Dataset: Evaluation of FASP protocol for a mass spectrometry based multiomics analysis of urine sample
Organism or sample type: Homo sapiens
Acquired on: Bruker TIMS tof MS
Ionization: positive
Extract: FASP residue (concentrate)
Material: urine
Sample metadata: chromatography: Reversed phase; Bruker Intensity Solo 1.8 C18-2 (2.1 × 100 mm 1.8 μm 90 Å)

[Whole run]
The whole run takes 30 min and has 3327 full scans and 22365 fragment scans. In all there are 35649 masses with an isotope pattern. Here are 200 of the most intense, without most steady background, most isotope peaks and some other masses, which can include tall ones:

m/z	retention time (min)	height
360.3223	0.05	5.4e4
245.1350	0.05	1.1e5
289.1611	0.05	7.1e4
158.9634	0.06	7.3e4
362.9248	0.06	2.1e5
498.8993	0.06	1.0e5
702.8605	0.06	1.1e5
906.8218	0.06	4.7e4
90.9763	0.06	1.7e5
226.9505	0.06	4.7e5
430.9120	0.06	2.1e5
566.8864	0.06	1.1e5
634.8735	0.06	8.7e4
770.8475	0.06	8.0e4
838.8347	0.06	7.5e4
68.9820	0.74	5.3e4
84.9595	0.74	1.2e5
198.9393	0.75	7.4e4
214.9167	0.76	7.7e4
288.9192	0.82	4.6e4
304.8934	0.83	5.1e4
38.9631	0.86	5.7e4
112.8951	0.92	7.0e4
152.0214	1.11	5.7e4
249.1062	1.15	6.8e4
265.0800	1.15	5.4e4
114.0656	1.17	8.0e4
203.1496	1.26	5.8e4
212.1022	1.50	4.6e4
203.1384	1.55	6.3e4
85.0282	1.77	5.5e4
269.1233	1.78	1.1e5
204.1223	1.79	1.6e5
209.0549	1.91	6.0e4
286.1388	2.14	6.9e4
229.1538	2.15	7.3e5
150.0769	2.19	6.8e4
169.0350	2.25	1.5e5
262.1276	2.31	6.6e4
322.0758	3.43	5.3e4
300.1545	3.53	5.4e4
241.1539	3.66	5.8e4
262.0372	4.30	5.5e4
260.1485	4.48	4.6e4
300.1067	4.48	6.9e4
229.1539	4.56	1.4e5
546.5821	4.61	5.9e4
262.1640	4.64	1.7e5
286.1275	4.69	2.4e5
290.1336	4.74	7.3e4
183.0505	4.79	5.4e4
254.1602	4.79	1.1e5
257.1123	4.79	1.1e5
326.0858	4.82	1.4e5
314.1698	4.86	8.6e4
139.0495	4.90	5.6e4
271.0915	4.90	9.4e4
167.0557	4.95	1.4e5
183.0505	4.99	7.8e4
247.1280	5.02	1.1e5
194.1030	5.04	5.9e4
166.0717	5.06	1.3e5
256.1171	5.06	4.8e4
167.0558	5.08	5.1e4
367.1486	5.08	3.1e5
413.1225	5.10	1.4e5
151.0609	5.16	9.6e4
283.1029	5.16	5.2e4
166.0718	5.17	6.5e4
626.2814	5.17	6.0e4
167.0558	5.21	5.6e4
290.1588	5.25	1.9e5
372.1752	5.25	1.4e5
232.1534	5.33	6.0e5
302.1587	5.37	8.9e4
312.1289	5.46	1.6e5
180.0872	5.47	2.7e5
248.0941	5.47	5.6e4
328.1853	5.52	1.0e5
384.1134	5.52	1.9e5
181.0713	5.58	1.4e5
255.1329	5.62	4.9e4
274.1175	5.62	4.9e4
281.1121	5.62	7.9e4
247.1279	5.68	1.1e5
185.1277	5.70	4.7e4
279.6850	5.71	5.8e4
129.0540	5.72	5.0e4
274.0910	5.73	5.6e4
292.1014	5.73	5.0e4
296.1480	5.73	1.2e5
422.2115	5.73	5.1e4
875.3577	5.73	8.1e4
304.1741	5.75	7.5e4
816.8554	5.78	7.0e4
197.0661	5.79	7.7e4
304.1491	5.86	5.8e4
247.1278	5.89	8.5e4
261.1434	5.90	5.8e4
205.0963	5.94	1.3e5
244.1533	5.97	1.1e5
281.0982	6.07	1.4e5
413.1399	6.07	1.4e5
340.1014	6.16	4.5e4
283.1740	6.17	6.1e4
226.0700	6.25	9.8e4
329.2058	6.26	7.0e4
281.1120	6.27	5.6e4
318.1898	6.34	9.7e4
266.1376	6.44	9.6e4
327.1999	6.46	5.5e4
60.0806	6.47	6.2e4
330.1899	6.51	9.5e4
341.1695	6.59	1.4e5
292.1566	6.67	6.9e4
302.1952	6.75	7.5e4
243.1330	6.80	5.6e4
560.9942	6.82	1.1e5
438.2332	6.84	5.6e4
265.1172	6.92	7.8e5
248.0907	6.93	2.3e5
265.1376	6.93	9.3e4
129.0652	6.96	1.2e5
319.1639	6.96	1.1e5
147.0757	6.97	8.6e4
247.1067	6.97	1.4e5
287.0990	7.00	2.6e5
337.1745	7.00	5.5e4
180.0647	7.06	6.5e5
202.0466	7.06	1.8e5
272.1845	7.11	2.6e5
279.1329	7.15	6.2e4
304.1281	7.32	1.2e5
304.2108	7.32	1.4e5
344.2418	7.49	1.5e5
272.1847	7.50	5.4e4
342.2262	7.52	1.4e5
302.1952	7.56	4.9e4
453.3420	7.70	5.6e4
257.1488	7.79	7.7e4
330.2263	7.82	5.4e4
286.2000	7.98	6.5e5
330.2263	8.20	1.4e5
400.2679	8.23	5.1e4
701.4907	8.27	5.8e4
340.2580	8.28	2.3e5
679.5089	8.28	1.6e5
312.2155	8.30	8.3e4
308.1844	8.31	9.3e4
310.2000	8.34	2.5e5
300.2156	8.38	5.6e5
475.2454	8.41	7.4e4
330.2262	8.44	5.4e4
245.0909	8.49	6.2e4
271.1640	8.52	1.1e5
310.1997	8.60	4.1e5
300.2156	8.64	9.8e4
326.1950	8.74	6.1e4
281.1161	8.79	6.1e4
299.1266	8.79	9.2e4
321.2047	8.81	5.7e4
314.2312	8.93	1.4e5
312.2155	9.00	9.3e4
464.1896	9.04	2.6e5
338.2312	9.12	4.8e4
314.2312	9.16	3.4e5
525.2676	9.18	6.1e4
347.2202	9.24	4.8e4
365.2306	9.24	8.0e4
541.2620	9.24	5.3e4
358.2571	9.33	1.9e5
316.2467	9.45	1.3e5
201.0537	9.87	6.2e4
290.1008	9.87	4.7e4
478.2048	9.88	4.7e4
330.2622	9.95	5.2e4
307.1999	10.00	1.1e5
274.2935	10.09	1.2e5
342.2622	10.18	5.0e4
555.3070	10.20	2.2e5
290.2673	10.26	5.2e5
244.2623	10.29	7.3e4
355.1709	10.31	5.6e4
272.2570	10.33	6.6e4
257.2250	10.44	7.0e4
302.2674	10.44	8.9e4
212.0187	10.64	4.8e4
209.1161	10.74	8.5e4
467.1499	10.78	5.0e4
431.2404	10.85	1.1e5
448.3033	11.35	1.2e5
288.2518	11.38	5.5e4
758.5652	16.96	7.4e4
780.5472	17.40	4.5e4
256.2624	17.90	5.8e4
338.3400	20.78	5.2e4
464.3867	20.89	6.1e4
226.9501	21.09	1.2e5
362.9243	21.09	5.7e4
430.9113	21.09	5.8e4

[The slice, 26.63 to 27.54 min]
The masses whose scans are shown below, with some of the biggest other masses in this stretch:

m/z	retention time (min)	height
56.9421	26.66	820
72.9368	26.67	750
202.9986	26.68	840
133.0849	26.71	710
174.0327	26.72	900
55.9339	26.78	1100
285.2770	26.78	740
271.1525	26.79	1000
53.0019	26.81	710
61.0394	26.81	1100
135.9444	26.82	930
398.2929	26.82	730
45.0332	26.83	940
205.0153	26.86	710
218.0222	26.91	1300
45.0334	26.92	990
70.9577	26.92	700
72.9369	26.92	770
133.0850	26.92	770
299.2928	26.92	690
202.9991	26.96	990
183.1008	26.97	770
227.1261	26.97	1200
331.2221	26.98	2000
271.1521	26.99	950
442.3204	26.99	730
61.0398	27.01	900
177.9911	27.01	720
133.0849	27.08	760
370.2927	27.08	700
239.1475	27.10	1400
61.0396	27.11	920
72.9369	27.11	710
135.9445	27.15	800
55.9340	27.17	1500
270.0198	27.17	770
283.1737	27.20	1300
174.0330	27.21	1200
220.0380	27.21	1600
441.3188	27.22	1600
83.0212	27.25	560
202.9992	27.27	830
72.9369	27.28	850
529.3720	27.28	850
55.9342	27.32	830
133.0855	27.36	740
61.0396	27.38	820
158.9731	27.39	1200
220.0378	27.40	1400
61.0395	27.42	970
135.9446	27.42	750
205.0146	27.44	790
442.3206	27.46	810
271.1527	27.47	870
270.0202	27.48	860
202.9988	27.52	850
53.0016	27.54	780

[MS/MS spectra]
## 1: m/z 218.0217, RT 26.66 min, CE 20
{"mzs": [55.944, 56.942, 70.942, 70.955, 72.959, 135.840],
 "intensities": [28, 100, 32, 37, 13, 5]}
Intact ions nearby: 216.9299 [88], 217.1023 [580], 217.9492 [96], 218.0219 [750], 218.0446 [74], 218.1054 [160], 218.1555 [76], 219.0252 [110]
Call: Reads as inorganic or metal-containing ion.

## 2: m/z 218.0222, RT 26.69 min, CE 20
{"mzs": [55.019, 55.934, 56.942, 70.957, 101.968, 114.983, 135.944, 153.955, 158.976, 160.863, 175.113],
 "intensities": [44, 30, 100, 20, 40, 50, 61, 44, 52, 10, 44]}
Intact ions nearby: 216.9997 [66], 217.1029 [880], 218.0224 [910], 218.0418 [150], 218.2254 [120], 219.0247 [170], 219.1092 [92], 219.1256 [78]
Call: Reads as inorganic or metal-containing ion.

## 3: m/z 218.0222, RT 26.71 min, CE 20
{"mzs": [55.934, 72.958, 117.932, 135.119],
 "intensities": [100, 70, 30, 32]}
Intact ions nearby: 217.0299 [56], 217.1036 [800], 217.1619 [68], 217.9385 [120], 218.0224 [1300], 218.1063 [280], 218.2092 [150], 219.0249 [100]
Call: Reads as inorganic or metal-containing ion.

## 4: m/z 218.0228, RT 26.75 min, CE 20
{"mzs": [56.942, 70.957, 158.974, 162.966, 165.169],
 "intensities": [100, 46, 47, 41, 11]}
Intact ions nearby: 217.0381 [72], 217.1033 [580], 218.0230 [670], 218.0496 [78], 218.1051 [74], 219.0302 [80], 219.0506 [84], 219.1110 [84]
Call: Reads as inorganic or metal-containing ion.

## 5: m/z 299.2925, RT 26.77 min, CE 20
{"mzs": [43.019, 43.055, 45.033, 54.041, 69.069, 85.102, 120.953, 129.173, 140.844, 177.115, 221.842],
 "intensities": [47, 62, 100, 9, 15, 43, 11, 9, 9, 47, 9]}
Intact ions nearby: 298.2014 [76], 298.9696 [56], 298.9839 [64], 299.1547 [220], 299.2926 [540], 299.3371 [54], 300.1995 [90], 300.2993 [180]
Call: Tentative composition C19H39O2+.
Fragment ions:
85.102: C6H13+
45.033: C2H5O+
43.055: C3H7+
43.019: C2H3O+

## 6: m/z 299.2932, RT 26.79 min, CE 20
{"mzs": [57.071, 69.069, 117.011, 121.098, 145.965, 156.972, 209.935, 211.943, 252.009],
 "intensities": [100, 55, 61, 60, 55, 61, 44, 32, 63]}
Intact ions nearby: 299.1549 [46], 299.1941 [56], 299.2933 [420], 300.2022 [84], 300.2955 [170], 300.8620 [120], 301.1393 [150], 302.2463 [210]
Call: Tentative composition C19H39O2+. Much of the strong signal is not assigned to this ion.

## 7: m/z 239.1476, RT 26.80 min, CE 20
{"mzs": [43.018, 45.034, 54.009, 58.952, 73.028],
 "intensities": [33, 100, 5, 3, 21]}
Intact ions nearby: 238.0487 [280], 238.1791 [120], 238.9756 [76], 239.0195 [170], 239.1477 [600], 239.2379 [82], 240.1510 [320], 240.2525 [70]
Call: Fragments with one fitting formula: 45.034 C2H5O+, 43.018 C2H3O+.

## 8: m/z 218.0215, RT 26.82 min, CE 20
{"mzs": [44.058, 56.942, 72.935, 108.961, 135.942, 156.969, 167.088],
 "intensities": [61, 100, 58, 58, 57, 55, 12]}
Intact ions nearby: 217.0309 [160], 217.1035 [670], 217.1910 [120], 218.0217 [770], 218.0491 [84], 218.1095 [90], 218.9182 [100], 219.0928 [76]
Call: Reads as inorganic or metal-containing ion.

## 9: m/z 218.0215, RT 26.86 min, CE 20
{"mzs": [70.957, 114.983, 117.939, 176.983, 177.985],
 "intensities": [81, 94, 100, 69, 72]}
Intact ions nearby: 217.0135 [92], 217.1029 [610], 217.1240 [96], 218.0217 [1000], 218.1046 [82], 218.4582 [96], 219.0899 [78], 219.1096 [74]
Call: Reads as inorganic or metal-containing ion.

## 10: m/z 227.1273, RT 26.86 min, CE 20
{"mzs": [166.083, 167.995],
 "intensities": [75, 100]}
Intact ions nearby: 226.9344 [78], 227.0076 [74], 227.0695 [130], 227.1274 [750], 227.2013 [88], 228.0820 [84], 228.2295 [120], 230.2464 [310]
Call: Tentative composition C12H19O4+. Possibly formed in the source. Much of the strong signal is not assigned to this ion.

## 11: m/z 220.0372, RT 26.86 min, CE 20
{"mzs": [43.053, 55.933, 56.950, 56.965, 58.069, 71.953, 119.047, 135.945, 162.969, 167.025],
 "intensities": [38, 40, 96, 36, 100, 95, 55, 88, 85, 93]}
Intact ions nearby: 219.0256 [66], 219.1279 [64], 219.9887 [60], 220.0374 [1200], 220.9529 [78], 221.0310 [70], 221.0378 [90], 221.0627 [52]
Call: Reads as inorganic or metal-containing ion.

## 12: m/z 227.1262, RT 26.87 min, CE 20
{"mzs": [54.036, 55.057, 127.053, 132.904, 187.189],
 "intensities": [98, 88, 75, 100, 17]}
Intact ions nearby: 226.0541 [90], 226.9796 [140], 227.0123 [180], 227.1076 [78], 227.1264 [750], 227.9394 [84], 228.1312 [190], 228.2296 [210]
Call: Tentative composition C12H19O4+. Possibly formed in the source. Much of the strong signal is not assigned to this ion.

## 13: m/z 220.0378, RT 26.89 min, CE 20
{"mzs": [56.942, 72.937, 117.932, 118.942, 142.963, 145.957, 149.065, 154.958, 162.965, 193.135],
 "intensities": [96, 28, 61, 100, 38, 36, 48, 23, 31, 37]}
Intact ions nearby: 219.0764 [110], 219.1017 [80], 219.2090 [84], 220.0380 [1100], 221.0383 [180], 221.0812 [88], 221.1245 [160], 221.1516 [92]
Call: Reads as inorganic or metal-containing ion.

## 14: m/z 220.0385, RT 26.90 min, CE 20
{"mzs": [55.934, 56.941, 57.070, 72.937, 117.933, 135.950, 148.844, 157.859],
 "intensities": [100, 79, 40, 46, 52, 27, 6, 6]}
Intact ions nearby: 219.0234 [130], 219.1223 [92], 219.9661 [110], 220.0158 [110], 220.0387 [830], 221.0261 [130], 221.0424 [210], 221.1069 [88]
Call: Reads as iron adduct ion (FeC7H16O4+).

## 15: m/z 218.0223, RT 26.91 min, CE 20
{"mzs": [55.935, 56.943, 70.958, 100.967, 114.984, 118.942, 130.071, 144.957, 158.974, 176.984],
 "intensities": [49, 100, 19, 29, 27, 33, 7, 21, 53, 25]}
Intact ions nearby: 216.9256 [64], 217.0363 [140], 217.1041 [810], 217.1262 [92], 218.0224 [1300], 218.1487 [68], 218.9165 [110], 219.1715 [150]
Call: Reads as inorganic or metal-containing ion.

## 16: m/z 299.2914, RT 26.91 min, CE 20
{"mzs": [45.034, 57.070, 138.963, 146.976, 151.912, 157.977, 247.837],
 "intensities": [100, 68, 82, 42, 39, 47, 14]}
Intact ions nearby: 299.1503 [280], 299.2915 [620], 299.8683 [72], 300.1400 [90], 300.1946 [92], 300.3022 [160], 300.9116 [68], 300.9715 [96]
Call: Fragments with one fitting formula: 57.070 C4H9+, 45.034 C2H5O+.

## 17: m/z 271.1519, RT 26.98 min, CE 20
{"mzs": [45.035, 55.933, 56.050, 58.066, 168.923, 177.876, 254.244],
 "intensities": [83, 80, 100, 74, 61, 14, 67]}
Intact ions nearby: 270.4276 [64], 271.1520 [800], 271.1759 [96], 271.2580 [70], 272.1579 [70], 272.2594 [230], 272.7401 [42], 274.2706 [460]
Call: Tentative composition C14H23O5+. Possibly formed in the source. Much of the strong signal is not assigned to this ion.

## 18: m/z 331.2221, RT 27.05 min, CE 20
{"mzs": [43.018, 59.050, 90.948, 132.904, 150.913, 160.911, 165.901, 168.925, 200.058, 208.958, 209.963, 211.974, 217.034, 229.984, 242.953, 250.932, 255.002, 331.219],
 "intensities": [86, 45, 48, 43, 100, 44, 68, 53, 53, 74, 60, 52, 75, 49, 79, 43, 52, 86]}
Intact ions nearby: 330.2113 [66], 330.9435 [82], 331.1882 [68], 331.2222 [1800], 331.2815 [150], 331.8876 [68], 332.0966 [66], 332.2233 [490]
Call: Fragments with one fitting formula: 59.050 C3H7O+, 43.018 C2H3O+.

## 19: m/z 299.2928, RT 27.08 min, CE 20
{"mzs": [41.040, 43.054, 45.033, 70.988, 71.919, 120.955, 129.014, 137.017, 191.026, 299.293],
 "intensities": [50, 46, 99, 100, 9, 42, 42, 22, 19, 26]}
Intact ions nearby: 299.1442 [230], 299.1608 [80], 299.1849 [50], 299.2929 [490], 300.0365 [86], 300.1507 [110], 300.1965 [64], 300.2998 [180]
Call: Tentative composition C19H39O2+. Much of the strong signal is not assigned to this ion. The spectrum may be mixed.

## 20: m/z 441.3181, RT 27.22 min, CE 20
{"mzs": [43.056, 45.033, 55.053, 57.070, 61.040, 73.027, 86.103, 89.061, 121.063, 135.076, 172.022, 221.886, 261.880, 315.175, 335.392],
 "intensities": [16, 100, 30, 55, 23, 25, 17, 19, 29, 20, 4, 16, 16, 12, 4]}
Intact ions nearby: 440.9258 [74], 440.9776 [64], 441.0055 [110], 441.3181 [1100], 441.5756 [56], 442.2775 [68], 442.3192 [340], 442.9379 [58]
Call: Fragments with one fitting formula: 57.070 C4H9+, 45.033 C2H5O+.

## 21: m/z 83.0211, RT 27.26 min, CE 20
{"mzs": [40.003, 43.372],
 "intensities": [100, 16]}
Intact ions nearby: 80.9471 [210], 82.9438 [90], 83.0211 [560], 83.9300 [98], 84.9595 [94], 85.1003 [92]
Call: Tentative composition CH4N2NaO+. This ion alone may not settle the call. Much of the strong signal is not assigned to this ion.

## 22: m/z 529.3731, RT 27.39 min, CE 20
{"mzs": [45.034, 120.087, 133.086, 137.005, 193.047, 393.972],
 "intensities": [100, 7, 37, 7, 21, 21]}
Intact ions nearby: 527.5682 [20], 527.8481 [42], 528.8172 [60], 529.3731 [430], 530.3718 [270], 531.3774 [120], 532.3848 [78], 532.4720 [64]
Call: Fragments with one fitting formula: 133.086 C6H13O3+, 45.034 C2H5O+. Commonly read as 133.086 (polyethylene glycol unit), though other structures fit.

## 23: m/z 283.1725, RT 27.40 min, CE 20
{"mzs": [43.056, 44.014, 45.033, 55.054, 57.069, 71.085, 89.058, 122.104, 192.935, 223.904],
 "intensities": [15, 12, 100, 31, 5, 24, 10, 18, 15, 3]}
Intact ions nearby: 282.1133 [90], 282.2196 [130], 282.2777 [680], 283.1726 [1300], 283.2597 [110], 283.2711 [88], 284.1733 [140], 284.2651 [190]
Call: Fragments with one fitting formula: 71.085 C5H11+, 55.054 C4H7+, 45.033 C2H5O+.

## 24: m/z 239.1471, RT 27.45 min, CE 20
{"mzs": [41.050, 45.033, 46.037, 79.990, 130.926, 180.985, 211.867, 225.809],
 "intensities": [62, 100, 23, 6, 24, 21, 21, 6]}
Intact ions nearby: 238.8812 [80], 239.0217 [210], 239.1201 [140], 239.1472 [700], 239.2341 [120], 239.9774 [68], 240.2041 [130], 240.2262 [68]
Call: The ion is C10H23O6+. This scan alone may not settle the call. Much of the strong signal is not assigned to this ion.

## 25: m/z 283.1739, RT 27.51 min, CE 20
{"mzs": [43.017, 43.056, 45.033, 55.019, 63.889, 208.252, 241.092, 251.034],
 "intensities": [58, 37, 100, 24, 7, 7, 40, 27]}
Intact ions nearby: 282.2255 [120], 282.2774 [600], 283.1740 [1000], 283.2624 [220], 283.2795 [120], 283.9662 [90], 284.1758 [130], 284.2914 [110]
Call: Tentative composition C12H27O7+.

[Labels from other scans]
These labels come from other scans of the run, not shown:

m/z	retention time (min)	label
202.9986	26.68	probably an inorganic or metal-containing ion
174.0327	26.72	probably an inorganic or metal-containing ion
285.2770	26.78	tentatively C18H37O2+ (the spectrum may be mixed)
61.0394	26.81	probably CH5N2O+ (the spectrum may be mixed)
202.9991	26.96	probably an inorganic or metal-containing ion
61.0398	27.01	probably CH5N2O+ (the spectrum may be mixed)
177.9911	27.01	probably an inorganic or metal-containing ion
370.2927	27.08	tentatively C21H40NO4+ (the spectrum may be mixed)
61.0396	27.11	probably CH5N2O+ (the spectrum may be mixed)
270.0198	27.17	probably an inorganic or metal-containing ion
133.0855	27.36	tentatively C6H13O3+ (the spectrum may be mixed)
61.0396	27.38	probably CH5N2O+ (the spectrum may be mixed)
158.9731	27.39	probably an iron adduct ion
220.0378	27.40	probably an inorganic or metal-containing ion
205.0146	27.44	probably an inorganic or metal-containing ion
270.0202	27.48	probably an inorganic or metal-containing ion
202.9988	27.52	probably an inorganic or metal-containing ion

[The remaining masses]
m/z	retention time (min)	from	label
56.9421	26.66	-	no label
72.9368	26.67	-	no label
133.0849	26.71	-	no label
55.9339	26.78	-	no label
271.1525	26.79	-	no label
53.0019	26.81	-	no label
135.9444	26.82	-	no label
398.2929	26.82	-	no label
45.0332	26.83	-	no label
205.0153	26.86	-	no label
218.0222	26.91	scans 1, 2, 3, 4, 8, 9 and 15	probably an inorganic or metal-containing ion
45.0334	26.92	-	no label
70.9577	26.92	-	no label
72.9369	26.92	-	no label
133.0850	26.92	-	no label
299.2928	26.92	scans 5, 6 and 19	tentatively C19H39O2+
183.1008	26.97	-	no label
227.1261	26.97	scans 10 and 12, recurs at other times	tentatively C12H19O4+ (the spectrum may be mixed) (perhaps background, or a peak's tail)
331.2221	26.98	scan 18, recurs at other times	no label (perhaps background, or a peak's tail)
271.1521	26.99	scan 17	tentatively C14H23O5+ (the spectrum may be mixed)
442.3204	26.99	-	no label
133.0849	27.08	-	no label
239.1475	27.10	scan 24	probably C10H23O6+ (the spectrum may be mixed)
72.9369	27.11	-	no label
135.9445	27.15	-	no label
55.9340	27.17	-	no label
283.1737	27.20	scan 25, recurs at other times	tentatively C12H27O7+ (perhaps background, or a peak's tail)
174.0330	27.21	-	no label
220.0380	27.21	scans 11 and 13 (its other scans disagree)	probably an inorganic or metal-containing ion
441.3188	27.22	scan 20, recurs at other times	no label (perhaps background, or a peak's tail)
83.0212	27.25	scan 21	tentatively CH4N2NaO+ (the spectrum may be mixed)
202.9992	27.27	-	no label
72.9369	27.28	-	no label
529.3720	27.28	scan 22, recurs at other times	no label (perhaps background, or a peak's tail)
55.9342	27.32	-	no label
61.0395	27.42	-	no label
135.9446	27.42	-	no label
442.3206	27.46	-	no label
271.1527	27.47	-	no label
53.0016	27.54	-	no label